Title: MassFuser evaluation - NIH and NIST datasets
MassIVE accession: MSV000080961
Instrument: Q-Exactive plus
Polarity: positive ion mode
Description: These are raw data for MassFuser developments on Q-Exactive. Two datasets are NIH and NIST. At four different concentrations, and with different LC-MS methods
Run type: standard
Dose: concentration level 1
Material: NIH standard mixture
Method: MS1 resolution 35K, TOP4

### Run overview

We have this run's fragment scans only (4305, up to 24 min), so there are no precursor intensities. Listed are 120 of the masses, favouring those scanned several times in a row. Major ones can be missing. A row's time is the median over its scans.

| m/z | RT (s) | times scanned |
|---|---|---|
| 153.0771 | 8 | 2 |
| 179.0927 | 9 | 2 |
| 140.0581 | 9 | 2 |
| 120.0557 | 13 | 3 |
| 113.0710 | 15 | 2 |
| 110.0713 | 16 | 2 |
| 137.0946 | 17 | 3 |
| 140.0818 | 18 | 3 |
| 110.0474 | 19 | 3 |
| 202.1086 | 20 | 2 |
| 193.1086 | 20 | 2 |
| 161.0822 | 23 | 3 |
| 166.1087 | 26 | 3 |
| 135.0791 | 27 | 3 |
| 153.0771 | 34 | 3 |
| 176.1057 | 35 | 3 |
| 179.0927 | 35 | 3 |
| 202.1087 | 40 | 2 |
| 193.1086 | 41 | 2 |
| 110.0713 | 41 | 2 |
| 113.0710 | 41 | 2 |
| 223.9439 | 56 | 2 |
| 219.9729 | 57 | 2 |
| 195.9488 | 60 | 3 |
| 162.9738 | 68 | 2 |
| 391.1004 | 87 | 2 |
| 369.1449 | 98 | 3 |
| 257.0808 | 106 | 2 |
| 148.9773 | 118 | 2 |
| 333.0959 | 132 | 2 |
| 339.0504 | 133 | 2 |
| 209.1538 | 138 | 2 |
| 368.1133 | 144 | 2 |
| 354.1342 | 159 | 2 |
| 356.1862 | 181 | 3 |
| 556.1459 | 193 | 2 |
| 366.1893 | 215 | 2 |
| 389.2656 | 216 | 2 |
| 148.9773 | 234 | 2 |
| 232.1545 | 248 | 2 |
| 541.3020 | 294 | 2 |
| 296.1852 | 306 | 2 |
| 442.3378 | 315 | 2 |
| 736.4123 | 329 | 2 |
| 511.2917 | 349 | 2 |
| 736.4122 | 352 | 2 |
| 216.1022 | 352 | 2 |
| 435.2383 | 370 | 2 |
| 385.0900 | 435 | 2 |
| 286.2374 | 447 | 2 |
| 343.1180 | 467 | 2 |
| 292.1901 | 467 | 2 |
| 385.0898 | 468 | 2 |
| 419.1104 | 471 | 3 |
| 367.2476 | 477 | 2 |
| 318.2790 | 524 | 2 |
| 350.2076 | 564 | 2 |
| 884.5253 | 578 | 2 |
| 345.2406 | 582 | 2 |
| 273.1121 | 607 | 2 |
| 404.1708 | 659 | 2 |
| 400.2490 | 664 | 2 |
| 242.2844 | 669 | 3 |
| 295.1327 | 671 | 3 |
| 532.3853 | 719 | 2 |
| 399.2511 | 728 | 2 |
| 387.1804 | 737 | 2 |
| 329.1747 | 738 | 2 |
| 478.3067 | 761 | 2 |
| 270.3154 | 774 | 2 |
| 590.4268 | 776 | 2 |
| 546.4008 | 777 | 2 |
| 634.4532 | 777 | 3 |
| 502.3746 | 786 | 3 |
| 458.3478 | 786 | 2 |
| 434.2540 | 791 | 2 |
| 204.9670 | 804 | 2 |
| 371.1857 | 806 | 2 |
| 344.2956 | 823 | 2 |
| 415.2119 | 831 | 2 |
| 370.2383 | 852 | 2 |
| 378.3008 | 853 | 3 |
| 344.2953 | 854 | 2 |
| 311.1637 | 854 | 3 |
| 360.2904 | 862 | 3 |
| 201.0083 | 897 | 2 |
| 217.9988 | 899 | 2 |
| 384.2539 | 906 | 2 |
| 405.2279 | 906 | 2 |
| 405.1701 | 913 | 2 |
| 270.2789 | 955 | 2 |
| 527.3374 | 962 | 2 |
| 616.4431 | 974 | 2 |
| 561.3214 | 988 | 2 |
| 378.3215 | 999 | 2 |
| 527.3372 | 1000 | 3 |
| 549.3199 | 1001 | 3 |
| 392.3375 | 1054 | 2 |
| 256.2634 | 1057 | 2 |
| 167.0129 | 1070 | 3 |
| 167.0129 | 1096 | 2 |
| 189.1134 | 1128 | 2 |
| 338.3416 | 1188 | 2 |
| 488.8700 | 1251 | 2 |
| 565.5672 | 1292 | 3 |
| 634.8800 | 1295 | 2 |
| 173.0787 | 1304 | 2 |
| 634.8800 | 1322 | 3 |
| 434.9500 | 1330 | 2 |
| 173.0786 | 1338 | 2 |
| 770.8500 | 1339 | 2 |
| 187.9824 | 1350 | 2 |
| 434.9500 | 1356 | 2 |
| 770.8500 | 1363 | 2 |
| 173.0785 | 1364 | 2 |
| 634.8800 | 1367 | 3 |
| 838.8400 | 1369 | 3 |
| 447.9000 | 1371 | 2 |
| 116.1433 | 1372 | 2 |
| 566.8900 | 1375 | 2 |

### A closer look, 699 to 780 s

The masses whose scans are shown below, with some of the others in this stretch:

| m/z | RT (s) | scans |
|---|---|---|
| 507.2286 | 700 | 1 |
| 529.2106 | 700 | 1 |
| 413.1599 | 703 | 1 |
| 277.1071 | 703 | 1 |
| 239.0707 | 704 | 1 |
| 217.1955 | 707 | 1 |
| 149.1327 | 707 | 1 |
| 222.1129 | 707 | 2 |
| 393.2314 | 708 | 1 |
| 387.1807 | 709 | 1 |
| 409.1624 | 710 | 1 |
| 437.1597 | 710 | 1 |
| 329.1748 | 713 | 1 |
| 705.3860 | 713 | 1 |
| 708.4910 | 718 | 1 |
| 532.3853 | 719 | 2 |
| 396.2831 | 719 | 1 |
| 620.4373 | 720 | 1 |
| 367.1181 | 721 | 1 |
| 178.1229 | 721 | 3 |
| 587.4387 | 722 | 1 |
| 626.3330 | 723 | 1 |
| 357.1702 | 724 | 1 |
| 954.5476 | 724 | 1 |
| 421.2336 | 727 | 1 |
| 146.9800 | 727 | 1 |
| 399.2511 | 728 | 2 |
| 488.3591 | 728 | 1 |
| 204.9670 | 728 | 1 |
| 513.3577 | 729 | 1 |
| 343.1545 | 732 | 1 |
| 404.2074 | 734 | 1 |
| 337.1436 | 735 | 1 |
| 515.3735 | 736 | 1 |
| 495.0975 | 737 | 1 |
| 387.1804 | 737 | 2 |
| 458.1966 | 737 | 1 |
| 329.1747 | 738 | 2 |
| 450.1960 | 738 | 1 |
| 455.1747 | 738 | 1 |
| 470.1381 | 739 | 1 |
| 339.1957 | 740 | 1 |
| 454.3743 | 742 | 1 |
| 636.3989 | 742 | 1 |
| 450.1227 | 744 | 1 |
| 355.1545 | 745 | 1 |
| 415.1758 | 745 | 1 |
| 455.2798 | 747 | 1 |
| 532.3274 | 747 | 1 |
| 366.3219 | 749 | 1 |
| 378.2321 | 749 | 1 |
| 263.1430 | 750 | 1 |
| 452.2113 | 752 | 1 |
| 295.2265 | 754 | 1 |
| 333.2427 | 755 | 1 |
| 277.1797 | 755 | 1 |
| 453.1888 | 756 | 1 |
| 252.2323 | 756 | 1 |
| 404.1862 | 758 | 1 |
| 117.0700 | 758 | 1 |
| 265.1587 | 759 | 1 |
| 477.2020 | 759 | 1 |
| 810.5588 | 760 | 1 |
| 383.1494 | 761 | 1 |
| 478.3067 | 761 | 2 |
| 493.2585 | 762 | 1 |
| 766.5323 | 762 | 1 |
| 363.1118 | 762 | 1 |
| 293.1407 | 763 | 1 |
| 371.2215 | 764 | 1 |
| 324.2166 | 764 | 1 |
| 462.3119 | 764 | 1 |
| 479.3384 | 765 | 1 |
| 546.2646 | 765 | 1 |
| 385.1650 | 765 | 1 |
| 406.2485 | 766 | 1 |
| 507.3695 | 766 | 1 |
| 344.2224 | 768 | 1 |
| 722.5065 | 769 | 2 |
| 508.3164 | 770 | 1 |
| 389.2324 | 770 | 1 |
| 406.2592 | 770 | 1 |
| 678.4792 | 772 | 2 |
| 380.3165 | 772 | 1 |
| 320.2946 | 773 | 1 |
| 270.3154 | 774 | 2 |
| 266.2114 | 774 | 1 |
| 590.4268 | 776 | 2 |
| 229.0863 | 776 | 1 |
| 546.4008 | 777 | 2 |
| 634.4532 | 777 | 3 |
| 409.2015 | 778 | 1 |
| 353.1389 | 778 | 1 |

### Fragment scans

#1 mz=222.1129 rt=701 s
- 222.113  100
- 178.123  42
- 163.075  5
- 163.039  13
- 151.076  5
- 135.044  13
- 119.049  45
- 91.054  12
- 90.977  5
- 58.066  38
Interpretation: Composition C12H16NO3+; not identified further.
Structure candidates for C12H16NO3 [M]+, most likely first: C[N+](C)(C)CC(=O)c1ccc(C(=O)O)cc1 (in silico), p=0.09; C[N+](C)(C)C(C(=O)O)C(=O)c1ccccc1 (in silico), p=0.07; not listed, p=0.84
Fragment ions: m/z 222.113 precursor; m/z 178.123 C11H16NO+ (CO2 lost); m/z 163.075 C10H11O2+ (C2H5NO lost); m/z 163.039 C9H7O3+ (C3H9N lost); m/z 151.076 C9H11O2+ (C3H5NO lost); m/z 135.044 C8H7O2+ (C4H9NO lost); m/z 119.049 C8H7O+ (C4H9NO2 lost); m/z 91.054 C7H7+ (C5H9NO3 lost); m/z 58.066 C3H8N+ (C9H8O3 lost)

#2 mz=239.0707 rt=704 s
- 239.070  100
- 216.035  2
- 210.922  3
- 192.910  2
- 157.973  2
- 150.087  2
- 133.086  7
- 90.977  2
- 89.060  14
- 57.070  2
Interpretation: Small ions: 133.086 C6H13O3+, 89.060 C4H9O2+, 57.070 C4H9+. Often a marker: 133.086 (polyethylene glycol unit), 89.060 (polyethylene glycol unit); isomers are possible.

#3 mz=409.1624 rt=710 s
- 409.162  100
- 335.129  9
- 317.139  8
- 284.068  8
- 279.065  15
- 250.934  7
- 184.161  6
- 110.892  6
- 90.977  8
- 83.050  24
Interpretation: Tentatively (+)Gomisin-M2, COc1cc2c(c(OC)c1OC)-c1c(cc3c(c1O)OCO3)CC(C)C(C)C2 or a related isomer (C22H26O6, [M+Na]+). Another ion of the same compound would help confirm this.
Fragment ions: m/z 409.162 precursor; m/z 335.129 C21H19O4+; m/z 317.139 C18H21O5+ (C4H5NaO lost); m/z 284.068 C16H12O5+•; m/z 83.050 C5H7O+

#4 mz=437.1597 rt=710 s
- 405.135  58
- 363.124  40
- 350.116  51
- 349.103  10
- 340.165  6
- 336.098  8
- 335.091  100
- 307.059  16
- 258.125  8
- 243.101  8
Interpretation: Precursor loses CH4O to 405.135.

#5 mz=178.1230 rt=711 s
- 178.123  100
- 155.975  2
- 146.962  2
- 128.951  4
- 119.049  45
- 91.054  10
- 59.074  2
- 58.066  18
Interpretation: Composition C11H16NO+; not identified further. Class: Benzene and substituted derivatives.
Structure candidates for C11H16NO [M]+, most likely first: (3-formylphenyl)methyl-trimethylazanium, C[N+](C)(C)Cc1cccc(C=O)c1, p=0.18; (2-formylphenyl)methyl-trimethylazanium, C[N+](C)(C)Cc1ccccc1C=O, p=0.18; trimethyl(phenacyl)azanium, C[N+](C)(C)CC(=O)c1ccccc1, p=0.16; (4-formylphenyl)methyl-trimethylazanium, C[N+](C)(C)Cc1ccc(C=O)cc1, p=0.04; not listed, p=0.44
Fragment ions: m/z 178.123 precursor; m/z 119.049 C8H7O+ (C3H9N lost); m/z 91.054 C7H7+ (C4H9NO lost); m/z 58.066 C3H8N+ (C8H8O lost)

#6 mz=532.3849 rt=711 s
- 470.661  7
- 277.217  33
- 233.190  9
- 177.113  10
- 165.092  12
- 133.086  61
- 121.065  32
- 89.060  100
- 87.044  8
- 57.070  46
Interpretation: Composition C28H54NO8+; not identified further.
Fragment ions: m/z 277.217 C18H29O2+; m/z 233.190 C16H25O+; m/z 165.092 C10H13O2+; m/z 121.065 C8H9O+; m/z 87.044 C4H7O2+; m/z 57.070 C4H9+

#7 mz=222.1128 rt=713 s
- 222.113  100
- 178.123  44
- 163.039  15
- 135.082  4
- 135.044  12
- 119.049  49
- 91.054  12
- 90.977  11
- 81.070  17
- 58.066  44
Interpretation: Composition C12H16NO3+; not identified further.
Structure candidates for C12H16NO3 [M]+, most likely first: C[N+](C)(C)CC(=O)c1ccc(C(=O)O)cc1 (in silico), p=0.09; C[N+](C)(C)C(C(=O)O)C(=O)c1ccccc1 (in silico), p=0.07; not listed, p=0.84
Fragment ions: m/z 222.113 precursor; m/z 178.123 C11H16NO+ (CO2 lost); m/z 163.039 C9H7O3+ (C3H9N lost); m/z 135.044 C8H7O2+ (C4H9NO lost); m/z 119.049 C8H7O+ (C4H9NO2 lost); m/z 91.054 C7H7+ (C5H9NO3 lost); m/z 81.070 C6H9+ (C6H7NO3 lost); m/z 58.066 C3H8N+ (C9H8O3 lost)

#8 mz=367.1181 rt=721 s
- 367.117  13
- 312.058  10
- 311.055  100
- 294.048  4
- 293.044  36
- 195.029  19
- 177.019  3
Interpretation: Best ion formula, uncertain: C21H19O6+. Possibly formed in the source.
Fragment ions: m/z 367.117 precursor; m/z 311.055 C17H11O6+ (C4H8 lost); m/z 293.044 C17H9O5+ (C4H10O lost); m/z 195.029 C9H7O5+ (C12H12O lost)

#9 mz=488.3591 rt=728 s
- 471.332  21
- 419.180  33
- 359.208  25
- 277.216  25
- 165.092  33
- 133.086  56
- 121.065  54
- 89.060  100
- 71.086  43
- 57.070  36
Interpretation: Likely CC(C)(C)CC(C)(C)c1ccc(OCCOCCOCCOCCOCCOCCO)cc1 (C26H46O7, [M+NH4]+). Class: Benzene and substituted derivatives.
Structure candidates for C26H46O7 [M+NH4]+, most likely first: CC(C)(C)CC(C)(C)c1ccc(OCCOCCOCCOCCOCCOCCO)cc1, p=0.76; not listed, p=0.24
Fragment ions: m/z 471.332 C26H47O7+ (NH3 lost); m/z 359.208 C18H31O7+ (*c1ccc(OCCOCCOCCOCCOCCOCCO)cc1); m/z 165.092 C10H13O2+; m/z 121.065 C8H9O+; m/z 71.086 C5H11+ (*CC(C)(C)C); m/z 57.070 C4H9+ (*C(C)(C)C)

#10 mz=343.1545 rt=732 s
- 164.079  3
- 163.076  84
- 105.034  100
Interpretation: [M+H]+ of C20H22O5; best candidate, uncertain: Di(propylene glycol) dibenzoate, CC(COCC(C)OC(=O)c1ccccc1)OC(=O)c1ccccc1. Class: Benzene and substituted derivatives.
Structure candidates for C20H22O5 [M+H]+, most likely first: Di(propylene glycol) dibenzoate, CC(COCC(C)OC(=O)c1ccccc1)OC(=O)c1ccccc1, p=0.60; 2-(2-benzoyloxypropoxy)propyl benzoate, CC(COC(=O)c1ccccc1)OCC(C)OC(=O)c1ccccc1, p=0.11; 3-(3-benzoyloxypropoxy)propyl benzoate, O=C(OCCCOCCCOC(=O)c1ccccc1)c1ccccc1, p=0.10; 2-(1-benzoyloxypropan-2-yloxy)propyl benzoate, CC(COC(=O)c1ccccc1)OC(C)COC(=O)c1ccccc1, p=0.09; not listed, p=0.10
Fragment ions: m/z 163.076 C10H11O2+ (C10H12O3 lost); m/z 105.034 C7H5O+

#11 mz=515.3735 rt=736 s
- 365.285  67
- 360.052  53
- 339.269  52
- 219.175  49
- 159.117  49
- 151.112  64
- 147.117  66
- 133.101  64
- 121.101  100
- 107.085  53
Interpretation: Likely formula C32H50O5 ([M+H]+, ion C32H51O5+).
Structure candidates, most likely first: Alisol B 23-acetate, CC(=O)OC(CC(C)C1=C2CC(O)C3C4(C)CCC(=O)C(C)(C)C4CCC3(C)C2(C)CC1)C1OC1(C)C as [M+H]+, p=0.06; alisol A 24-acetate, CC(=O)OC(C(O)CC(C)C1=C2CC(O)C3C4(C)CCC(=O)C(C)(C)C4CCC3(C)C2(C)CC1)C(C)(C)O as [M+H-H2O]+, p=0.06; not listed, p=0.88
Fragment ions: m/z 365.285 C26H37O+ (C6H14O4 lost); m/z 339.269 C24H35O+ (C8H16O4 lost); m/z 219.175 C15H23O+; m/z 159.117 C12H15+; m/z 151.112 C10H15O+; m/z 147.117 C11H15+; m/z 133.101 C10H13+; m/z 121.101 C9H13+; m/z 107.085 C8H11+

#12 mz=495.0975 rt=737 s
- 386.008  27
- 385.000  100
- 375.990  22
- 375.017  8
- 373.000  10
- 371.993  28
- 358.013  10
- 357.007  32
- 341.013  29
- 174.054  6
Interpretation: Candidate ion formulas, none certain: C23H19N4O7S+, score 0.10.

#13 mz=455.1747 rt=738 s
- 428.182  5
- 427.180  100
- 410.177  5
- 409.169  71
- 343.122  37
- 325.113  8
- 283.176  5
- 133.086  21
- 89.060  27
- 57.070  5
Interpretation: Precursor loses CO to 427.180, CH2O2 to 409.169. Small ions: 133.086 C6H13O3+, 89.060 C4H9O2+, 57.070 C4H9+. Often a marker: 133.086 (polyethylene glycol unit), 89.060 (polyethylene glycol unit); isomers are possible.

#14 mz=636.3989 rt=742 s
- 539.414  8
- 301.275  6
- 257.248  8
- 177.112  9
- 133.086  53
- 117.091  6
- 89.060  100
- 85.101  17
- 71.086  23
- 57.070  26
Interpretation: Likely formula C28H58O12S ([M+NH4]+, ion C28H62NO12S+). Class: Organic sulfuric acids and derivatives.
Structure candidates for C28H58O12S [M+NH4]+, most likely first: CCCCCCCCCCCCOCCOCCOCCOCCOCCOCCOCCOCCOS(=O)(=O)O, p=0.50; not listed, p=0.50
Fragment ions: m/z 539.414 C28H59O9+ (H3NO3S lost); m/z 301.275 C18H37O3+; m/z 257.248 C16H33O2+; m/z 177.112 C8H17O4+; m/z 133.086 C6H13O3+; m/z 117.091 C6H13O2+; m/z 89.060 C4H9O2+; m/z 85.101 C6H13+; m/z 71.086 C5H11+; m/z 57.070 C4H9+

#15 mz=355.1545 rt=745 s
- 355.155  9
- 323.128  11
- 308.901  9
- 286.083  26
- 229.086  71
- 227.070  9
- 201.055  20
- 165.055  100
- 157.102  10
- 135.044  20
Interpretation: Composition C21H23O5+; not identified further.
Fragment ions: m/z 355.155 precursor; m/z 323.128 C20H19O4+ (CH4O lost); m/z 286.083 C16H14O5+•; m/z 229.086 C14H13O3+ (C7H10O2 lost); m/z 227.070 C14H11O3+ (C7H12O2 lost); m/z 201.055 C12H9O3+ (C9H14O2 lost); m/z 165.055 C9H9O3+ (C12H14O2 lost); m/z 157.102 C12H13+ (C9H10O5 lost); m/z 135.044 C8H7O2+

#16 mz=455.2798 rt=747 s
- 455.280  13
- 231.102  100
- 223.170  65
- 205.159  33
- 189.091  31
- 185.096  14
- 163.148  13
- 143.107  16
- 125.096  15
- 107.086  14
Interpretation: Composition C28H39O5+; not identified further.
Fragment ions: m/z 455.280 precursor; m/z 231.102 C14H15O3+; m/z 223.170 C14H23O2+; m/z 205.159 C14H21O+; m/z 189.091 C12H13O2+; m/z 185.096 C13H13O+; m/z 163.148 C12H19+; m/z 143.107 C8H15O2+; m/z 125.096 C8H13O+; m/z 107.086 C8H11+

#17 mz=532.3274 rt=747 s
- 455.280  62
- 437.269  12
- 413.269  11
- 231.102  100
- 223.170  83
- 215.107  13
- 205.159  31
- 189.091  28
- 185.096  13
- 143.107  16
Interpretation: Likely formula C30H42O7 ([M+NH4]+, ion C30H46NO7+).
Structure candidates for C30H42O7 [M+NH4]+, most likely first: Stemphone C, CC=C(C)C(OC(C)=O)C(C)C1=CC(=O)C2=C(OC3(C)CCC4OC(C(C)(C)O)CCC4(C)C3C2)C1=O, p=0.43; Anhydrocochlioquinone A, CCC(C)C(OC(C)=O)C(C)C1=CC(=O)C2=C(OC3C(=C2)C2(C)CCC(C(C)(C)O)OC2CC3C)C1=O, p=0.06; not listed, p=0.51
Fragment ions: m/z 455.280 C28H39O5+ (C2H7NO2 lost); m/z 437.269 C28H37O4+; m/z 413.269 C26H37O4+ (C4H9NO3 lost); m/z 231.102 C14H15O3+; m/z 223.170 C14H23O2+; m/z 215.107 C14H15O2+; m/z 205.159 C14H21O+; m/z 189.091 C12H13O2+; m/z 185.096 C13H13O+; m/z 143.107 C8H15O2+

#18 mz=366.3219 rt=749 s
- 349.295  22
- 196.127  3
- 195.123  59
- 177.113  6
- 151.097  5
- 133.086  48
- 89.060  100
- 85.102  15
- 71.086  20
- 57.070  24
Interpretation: Likely formula C19H40O5 ([M+NH4]+, ion C19H44NO5+). Class: Organooxygen compounds.
Structure candidates for C19H40O5 [M+NH4]+, most likely first: 2-[2-[2-(2-undecoxyethoxy)ethoxy]ethoxy]ethanol, CCCCCCCCCCCOCCOCCOCCOCCO, p=0.50; 2-[2-[2-[2-(9-methyldecoxy)ethoxy]ethoxy]ethoxy]ethanol, CC(C)CCCCCCCCOCCOCCOCCOCCO, p=0.04; not listed, p=0.46
Fragment ions: m/z 349.295 C19H41O5+ (NH3 lost); m/z 195.123 C8H19O5+ (C11H25N lost); m/z 151.097 C6H15O4+; m/z 85.102 C6H13+; m/z 71.086 C5H11+; m/z 57.070 C4H9+

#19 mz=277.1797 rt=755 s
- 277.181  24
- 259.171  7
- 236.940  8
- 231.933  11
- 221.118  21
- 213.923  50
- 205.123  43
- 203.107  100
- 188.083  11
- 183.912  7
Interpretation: Composition C17H25O3+; not identified further. Possibly formed in the source.
Fragment ions: m/z 277.181 precursor; m/z 221.118 C13H17O3+ (C4H8 lost); m/z 205.123 C13H17O2+ (C4H8O lost); m/z 203.107 C13H15O2+ (C4H10O lost); m/z 188.083 C12H12O2+•

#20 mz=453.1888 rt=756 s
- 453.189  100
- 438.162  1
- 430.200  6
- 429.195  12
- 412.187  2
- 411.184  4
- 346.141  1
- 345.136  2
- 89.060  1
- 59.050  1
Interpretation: Small ions: 89.060 C4H9O2+, 59.050 C3H7O+.

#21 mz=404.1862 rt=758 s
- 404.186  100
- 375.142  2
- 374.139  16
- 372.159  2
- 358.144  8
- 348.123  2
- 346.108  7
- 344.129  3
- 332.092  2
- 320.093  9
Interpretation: Composition C25H26NO4+; not identified further.
Structure candidates for C25H26NO4 [M]+, most likely first: COc1ccc2c(CC=C(C)C)c3[n+](cc2c1OC)CCc1cc2c(cc1-3)OCO2, p=0.18; not listed, p=0.82
Fragment ions: m/z 404.186 precursor; m/z 374.139 C23H20NO4+ (C2H6 lost); m/z 372.159 C24H22NO3+ (CH4O lost); m/z 358.144 C23H20NO3+ (C2H6O lost); m/z 348.123 C21H18NO4+ (C4H8 lost); m/z 346.108 C21H16NO4+ (C4H10 lost); m/z 344.129 C22H18NO3+ (C3H8O lost); m/z 332.092 C20H14NO4+ (C5H12 lost); m/z 320.093 C19H14NO4+ (C6H12 lost)

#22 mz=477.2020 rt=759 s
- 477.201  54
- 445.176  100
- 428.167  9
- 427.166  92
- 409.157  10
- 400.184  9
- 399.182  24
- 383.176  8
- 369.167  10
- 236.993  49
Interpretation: Candidate ion formulas, none certain: C19H33N4O8S+, score 0.09. Precursor loses CH4O to 445.176.

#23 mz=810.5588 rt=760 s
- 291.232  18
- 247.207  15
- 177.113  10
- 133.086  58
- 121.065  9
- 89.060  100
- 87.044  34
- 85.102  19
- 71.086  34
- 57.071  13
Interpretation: Likely formula C41H76O14 ([M+NH4]+, ion C41H80NO14+).
Structure candidates for C41H76O14 [M+NH4]+, most likely first: CCCCCCCCCc1ccc(OCCOCCOCCOCCOCCOCCOCCOCCOCCOCCOCCOCCOCCO)cc1, p=0.46; CCCCCCC(C)(C)c1ccc(OCCOCCOCCOCCOCCOCCOCCOCCOCCOCCOCCOCCOCCO)cc1, p=0.07; CCC(C)CCC(CC)c1ccc(OCCOCCOCCOCCOCCOCCOCCOCCOCCOCCOCCOCCOCCO)cc1, p=0.05; CCCCCC(C)(CC)c1ccc(OCCOCCOCCOCCOCCOCCOCCOCCOCCOCCOCCOCCOCCO)cc1, p=0.04; not listed, p=0.38
Fragment ions: m/z 291.232 C19H31O2+; m/z 247.207 C17H27O+; m/z 177.113 C8H17O4+; m/z 133.086 C6H13O3+; m/z 121.065 C8H9O+; m/z 89.060 C4H9O2+; m/z 87.044 C4H7O2+; m/z 85.102 C6H13+; m/z 71.086 C5H11+; m/z 57.071 C4H9+

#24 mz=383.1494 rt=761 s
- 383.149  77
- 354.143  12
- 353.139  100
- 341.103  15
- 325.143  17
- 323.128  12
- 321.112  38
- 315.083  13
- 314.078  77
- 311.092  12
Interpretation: Composition C22H23O6+; not identified further. Class: Tannins.
Fragment ions: m/z 383.149 precursor; m/z 353.139 C21H21O5+ (CH2O lost); m/z 341.103 C19H17O6+ (C3H6 lost); m/z 325.143 C20H21O4+ (C2H2O2 lost); m/z 323.128 C20H19O4+ (C2H4O2 lost); m/z 321.112 C20H17O4+ (C2H6O2 lost); m/z 314.078 C17H14O6+•; m/z 311.092 C18H15O5+ (C4H8O lost)

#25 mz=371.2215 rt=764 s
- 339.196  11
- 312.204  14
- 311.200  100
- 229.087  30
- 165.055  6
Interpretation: Composition C23H31O4+; not identified further.
Fragment ions: m/z 339.196 C22H27O3+ (CH4O lost); m/z 311.200 C21H27O2+ (C2H4O2 lost); m/z 229.087 C14H13O3+ (C9H18O lost); m/z 165.055 C9H9O3+

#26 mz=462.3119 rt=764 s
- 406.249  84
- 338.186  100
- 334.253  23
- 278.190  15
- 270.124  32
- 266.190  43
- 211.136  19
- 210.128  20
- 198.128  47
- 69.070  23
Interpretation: echinulin, C29H39N3O2, [M+H]+, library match (level 2). SMILES C=CC(C)(C)c1[nH]c2c(CC=C(C)C)cc(CC=C(C)C)cc2c1CC1NC(=O)C(C)NC1=O Regioisomers cannot be ruled out by MS2. (Organic acids and derivatives / Carboxylic acids and derivatives).
Fragment ions: m/z 406.249 C25H32N3O2+ (C4H8 lost); m/z 338.186 C20H24N3O2+ (C9H16 lost); m/z 334.253 C24H32N+ (C5H8N2O2 lost); m/z 278.190 C20H24N+ (C9H16N2O2 lost); m/z 270.124 C15H16N3O2+ (C14H24 lost); m/z 266.190 C19H24N+ (C10H16N2O2 lost); m/z 211.136 C15H17N+•; m/z 210.128 C15H16N+; m/z 198.128 C14H16N+

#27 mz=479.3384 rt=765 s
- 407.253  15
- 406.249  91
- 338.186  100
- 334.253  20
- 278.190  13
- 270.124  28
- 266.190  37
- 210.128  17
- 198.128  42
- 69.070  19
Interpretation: Comes out with scan 26, and together they fit one molecule, C29H39N3O2, as [M+H]+ there and [M+NH4]+ here. That would make the ion C29H43N4O2+.
Structure candidates for C29H39N3O2 [M+NH4]+, most likely first: echinulin, C=CC(C)(C)c1[nH]c2c(CC=C(C)C)cc(CC=C(C)C)cc2c1CC1N=C(O)C(C)N=C1O, p=0.16; not listed, p=0.84
Fragment ions: m/z 406.249 C25H32N3O2+ (C4H11N lost); m/z 338.186 C20H24N3O2+ (C9H19N lost); m/z 334.253 C24H32N+ (C5H11N3O2 lost); m/z 278.190 C20H24N+; m/z 270.124 C15H16N3O2+; m/z 266.190 C19H24N+; m/z 210.128 C15H16N+; m/z 198.128 C14H16N+; m/z 69.070 C5H9+

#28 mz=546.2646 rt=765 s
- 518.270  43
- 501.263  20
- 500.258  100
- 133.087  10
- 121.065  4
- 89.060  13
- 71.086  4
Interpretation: Precursor loses CO to 518.270, CH2O2 to 500.258. Small ions: 133.087 C6H13O3+, 89.060 C4H9O2+.

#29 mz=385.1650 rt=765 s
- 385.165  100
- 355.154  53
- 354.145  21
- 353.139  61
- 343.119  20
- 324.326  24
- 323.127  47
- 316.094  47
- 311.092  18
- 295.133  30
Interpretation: Composition C22H25O6+; not identified further. Class: Tannins.
Fragment ions: m/z 385.165 precursor; m/z 355.154 C21H23O5+ (CH2O lost); m/z 354.145 C21H22O5+•; m/z 353.139 C21H21O5+ (CH4O lost); m/z 343.119 C19H19O6+ (C3H6 lost); m/z 316.094 C17H16O6+•; m/z 311.092 C18H15O5+ (C4H10O lost); m/z 295.133 C19H19O3+ (C3H6O3 lost)

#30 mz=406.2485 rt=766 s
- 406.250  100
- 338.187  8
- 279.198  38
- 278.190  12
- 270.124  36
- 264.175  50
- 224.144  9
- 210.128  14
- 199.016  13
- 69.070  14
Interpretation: Likely formula C25H31N3O2 ([M+H]+, ion C25H32N3O2+). Class: Carboxylic acids and derivatives.
Fragment ions: m/z 406.250 precursor; m/z 338.187 C20H24N3O2+ (C5H8 lost); m/z 279.198 C20H25N+•; m/z 278.190 C20H24N+ (C5H8N2O2 lost); m/z 270.124 C15H16N3O2+ (C10H16 lost); m/z 264.175 C19H22N+ (C6H10N2O2 lost); m/z 224.144 C16H18N+ (C9H14N2O2 lost); m/z 210.128 C15H16N+ (C10H16N2O2 lost); m/z 69.070 C5H9+

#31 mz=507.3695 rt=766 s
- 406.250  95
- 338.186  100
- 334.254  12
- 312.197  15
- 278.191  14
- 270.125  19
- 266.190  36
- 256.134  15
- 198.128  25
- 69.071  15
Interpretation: Candidate ion formulas, none certain: C31H47N4O2+, score 0.12. Small ions: 69.071 C5H9+.

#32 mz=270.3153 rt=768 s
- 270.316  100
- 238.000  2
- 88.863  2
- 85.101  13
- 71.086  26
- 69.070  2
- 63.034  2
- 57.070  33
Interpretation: Composition C18H40N+; not identified further.
Fragment ions: m/z 270.316 precursor; m/z 85.101 C6H13+ (C12H27N lost); m/z 71.086 C5H11+ (C13H29N lost); m/z 69.070 C5H9+; m/z 57.070 C4H9+

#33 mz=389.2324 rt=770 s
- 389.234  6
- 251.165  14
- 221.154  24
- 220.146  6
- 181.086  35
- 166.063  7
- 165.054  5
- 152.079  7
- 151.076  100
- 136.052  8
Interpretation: Composition C23H33O5+; not identified further.
Fragment ions: m/z 389.234 precursor; m/z 251.165 C15H23O3+ (C8H10O2 lost); m/z 221.154 C14H21O2+ (C9H12O3 lost); m/z 181.086 C10H13O3+; m/z 165.054 C9H9O3+; m/z 151.076 C9H11O2+

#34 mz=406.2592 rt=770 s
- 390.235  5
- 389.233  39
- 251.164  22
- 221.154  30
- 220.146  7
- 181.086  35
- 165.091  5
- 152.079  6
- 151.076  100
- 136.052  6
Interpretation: Likely COc1ccc(CC(C)C(C)Cc2cc(OC)c(OC)c(OC)c2)cc1OC (C23H32O5, [M+NH4]+). Class: Dibenzylbutane lignans.
Structure candidates for C23H32O5 [M+NH4]+, most likely first: COc1ccc(CC(C)C(C)Cc2cc(OC)c(OC)c(OC)c2)cc1OC, p=0.75; not listed, p=0.25
Fragment ions: m/z 389.233 C23H33O5+ (NH3 lost); m/z 251.164 C15H23O3+ (*CC(C)C(C)Cc1cc(OC)c(OC)c(OC)c1); m/z 221.154 C14H21O2+ (*CC(C)C(C)Cc1ccc(OC)c(OC)c1); m/z 181.086 C10H13O3+ (*Cc1cc(OC)c(OC)c(OC)c1); m/z 165.091 C10H13O2+; m/z 151.076 C9H11O2+ (*Cc1ccc(OC)c(OC)c1)

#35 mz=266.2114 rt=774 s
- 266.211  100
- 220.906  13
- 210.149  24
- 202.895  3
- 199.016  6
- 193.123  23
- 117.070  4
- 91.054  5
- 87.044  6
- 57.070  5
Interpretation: Likely formula C16H27NO2 ([M+H]+, ion C16H28NO2+).
Fragment ions: m/z 266.211 precursor; m/z 210.149 C12H20NO2+ (C4H8 lost); m/z 193.123 C12H17O2+ (C4H11N lost); m/z 117.070 C9H9+; m/z 91.054 C7H7+ (C9H21NO2 lost); m/z 87.044 C4H7O2+ (C12H21N lost); m/z 57.070 C4H9+

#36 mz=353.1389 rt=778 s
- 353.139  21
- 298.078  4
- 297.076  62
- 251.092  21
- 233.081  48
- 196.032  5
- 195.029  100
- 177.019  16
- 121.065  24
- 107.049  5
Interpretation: Composition C21H21O5+; not identified further.
Fragment ions: m/z 353.139 precursor; m/z 297.076 C17H13O5+ (C4H8 lost); m/z 251.092 C13H15O5+ (C8H6 lost); m/z 233.081 C13H13O4+ (C8H8O lost); m/z 195.029 C9H7O5+ (C12H14 lost); m/z 177.019 C9H5O4+ (C12H16O lost); m/z 121.065 C8H9O+; m/z 107.049 C7H7O+

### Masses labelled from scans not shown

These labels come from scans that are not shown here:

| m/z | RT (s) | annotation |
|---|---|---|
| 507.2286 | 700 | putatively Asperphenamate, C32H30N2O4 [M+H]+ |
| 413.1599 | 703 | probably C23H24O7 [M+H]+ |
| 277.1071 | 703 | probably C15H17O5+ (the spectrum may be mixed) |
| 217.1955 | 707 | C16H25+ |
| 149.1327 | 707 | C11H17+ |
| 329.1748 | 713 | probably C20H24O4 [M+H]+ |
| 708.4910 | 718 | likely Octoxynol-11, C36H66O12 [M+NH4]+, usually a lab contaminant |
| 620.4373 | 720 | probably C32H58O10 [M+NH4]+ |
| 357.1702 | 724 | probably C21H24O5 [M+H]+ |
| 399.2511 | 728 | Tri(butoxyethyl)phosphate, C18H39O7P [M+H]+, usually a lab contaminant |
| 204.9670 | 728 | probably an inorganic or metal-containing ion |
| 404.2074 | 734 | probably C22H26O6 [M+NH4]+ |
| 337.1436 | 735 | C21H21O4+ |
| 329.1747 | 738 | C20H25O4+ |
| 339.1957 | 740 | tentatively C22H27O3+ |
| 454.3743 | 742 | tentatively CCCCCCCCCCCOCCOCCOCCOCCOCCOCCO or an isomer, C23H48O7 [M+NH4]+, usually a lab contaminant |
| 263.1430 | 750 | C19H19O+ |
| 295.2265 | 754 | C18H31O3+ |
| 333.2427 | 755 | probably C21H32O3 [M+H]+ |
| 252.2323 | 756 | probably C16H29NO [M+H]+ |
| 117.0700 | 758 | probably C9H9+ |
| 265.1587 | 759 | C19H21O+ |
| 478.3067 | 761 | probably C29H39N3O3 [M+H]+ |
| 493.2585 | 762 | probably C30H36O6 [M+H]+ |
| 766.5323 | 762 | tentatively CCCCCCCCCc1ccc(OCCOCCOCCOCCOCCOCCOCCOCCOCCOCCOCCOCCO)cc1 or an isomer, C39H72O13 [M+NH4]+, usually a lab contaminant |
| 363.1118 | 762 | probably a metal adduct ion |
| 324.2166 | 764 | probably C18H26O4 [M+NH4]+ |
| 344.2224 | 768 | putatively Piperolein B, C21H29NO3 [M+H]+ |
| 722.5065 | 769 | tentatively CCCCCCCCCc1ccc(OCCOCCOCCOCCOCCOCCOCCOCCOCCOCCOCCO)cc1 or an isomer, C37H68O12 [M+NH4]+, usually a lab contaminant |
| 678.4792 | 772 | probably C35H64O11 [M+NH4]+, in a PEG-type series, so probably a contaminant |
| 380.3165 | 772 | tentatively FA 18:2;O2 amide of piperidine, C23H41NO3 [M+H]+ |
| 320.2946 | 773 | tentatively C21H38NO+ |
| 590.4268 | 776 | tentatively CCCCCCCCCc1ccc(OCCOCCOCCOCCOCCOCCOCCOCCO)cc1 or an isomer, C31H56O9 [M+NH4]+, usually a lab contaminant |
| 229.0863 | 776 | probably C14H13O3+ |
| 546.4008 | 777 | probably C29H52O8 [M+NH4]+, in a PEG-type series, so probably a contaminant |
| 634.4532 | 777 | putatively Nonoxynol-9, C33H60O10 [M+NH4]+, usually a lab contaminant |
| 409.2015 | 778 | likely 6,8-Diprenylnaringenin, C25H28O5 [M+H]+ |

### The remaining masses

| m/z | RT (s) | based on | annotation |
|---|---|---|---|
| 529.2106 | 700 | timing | probably [M+Na]+ of the molecule that gives 507.2286 (putatively Asperphenamate) |
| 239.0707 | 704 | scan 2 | unknown |
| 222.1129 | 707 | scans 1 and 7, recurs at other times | C12H16NO3+ (perhaps background, or a peak's tail) |
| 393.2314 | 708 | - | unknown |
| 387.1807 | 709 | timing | probably [M+H]+ of the molecule that gives 409.1624 (tentatively (+)Gomisin-M2 or an isomer) |
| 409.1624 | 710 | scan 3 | tentatively (+)Gomisin-M2 or an isomer, C22H26O6 [M+Na]+ |
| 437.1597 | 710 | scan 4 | unknown |
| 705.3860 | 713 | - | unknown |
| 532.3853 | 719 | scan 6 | C28H54NO8+ |
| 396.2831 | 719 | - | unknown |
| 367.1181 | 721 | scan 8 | tentatively C21H19O6+ |
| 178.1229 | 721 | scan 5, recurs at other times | C11H16NO+ (perhaps background, or a peak's tail) |
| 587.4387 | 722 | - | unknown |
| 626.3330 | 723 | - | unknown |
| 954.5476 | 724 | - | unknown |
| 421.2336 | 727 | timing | probably [M+Na]+ of the molecule that gives 399.2511 (Tri(butoxyethyl)phosphate), usually a lab contaminant |
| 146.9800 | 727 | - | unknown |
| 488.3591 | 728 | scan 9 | likely CC(C)(C)CC(C)(C)c1ccc(OCCOCCOCCOCCOCCOCCO)cc1, C26H46O7 [M+NH4]+, usually a lab contaminant |
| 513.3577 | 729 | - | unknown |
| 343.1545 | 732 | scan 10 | tentatively Di(propylene glycol) dibenzoate, C20H22O5 [M+H]+, usually a lab contaminant |
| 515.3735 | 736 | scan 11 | probably C32H50O5 [M+H]+ |
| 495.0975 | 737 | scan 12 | unknown |
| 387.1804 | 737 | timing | probably [M+H]+ of the molecule that gives 404.2074 (C22H26O6) |
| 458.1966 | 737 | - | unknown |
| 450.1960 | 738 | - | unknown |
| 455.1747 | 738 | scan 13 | unknown |
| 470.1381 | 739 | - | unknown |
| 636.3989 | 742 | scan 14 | probably C28H58O12S [M+NH4]+ |
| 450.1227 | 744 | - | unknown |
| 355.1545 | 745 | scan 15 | C21H23O5+ |
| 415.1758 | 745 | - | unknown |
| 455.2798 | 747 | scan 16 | C28H39O5+ |
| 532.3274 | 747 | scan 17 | probably C30H42O7 [M+NH4]+ |
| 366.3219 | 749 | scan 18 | probably C19H40O5 [M+NH4]+ |
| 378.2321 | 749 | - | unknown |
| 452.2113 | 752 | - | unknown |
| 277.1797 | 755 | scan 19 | C17H25O3+ |
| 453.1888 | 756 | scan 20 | unknown |
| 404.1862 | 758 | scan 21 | C25H26NO4+ |
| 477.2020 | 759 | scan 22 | unknown |
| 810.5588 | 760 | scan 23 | probably C41H76O14 [M+NH4]+, in a PEG-type series, so probably a contaminant |
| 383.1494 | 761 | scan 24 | C22H23O6+ |
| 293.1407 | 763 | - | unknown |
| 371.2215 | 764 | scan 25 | C23H31O4+ |
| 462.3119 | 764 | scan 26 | putatively echinulin, C29H39N3O2 [M+H]+ |
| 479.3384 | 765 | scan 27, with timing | probably [M+NH4]+ of the molecule that gives 462.3119 (putatively echinulin) |
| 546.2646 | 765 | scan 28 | unknown |
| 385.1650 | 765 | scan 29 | C22H25O6+ |
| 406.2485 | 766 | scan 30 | probably C25H31N3O2 [M+H]+ |
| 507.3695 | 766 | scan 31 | unknown |
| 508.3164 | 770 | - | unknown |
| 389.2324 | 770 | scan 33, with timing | probably [M+H]+ of the molecule that gives 406.2592 (likely COc1ccc(CC(C)C(C)Cc2cc(OC)c(OC)c(OC)c2)cc1OC) |
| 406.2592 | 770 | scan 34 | likely COc1ccc(CC(C)C(C)Cc2cc(OC)c(OC)c(OC)c2)cc1OC, C23H32O5 [M+NH4]+ |
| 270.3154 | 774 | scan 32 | C18H40N+ |
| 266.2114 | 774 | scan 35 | probably C16H27NO2 [M+H]+ |
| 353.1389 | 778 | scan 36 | C21H21O5+ |

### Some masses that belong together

- At 700 s, 2 masses probably come from one molecule, putatively Asperphenamate (C32H30N2O4): 507.2286 [M+H]+ and 529.2106 [M+Na]+.
- At 710 s, 2 masses probably come from one molecule, tentatively (+)Gomisin-M2 or an isomer (C22H26O6): 409.1624 [M+Na]+ and 387.1807 [M+H]+.
- At 728 s, 2 masses probably come from one molecule, Tri(butoxyethyl)phosphate (C18H39O7P), usually a lab contaminant: 399.2511 [M+H]+ and 421.2336 [M+Na]+.
- At 734 s, 2 masses probably come from one molecule, C22H26O6: 404.2074 [M+NH4]+ and 387.1804 [M+H]+.
- At 764 s, 2 masses probably come from one molecule, putatively echinulin (C29H39N3O2): 462.3119 [M+H]+ and 479.3384 [M+NH4]+.
- At 770 s, 2 masses probably come from one molecule, likely COc1ccc(CC(C)C(C)Cc2cc(OC)c(OC)c(OC)c2)cc1OC (C23H32O5): 406.2592 [M+NH4]+ and 389.2324 [M+H]+.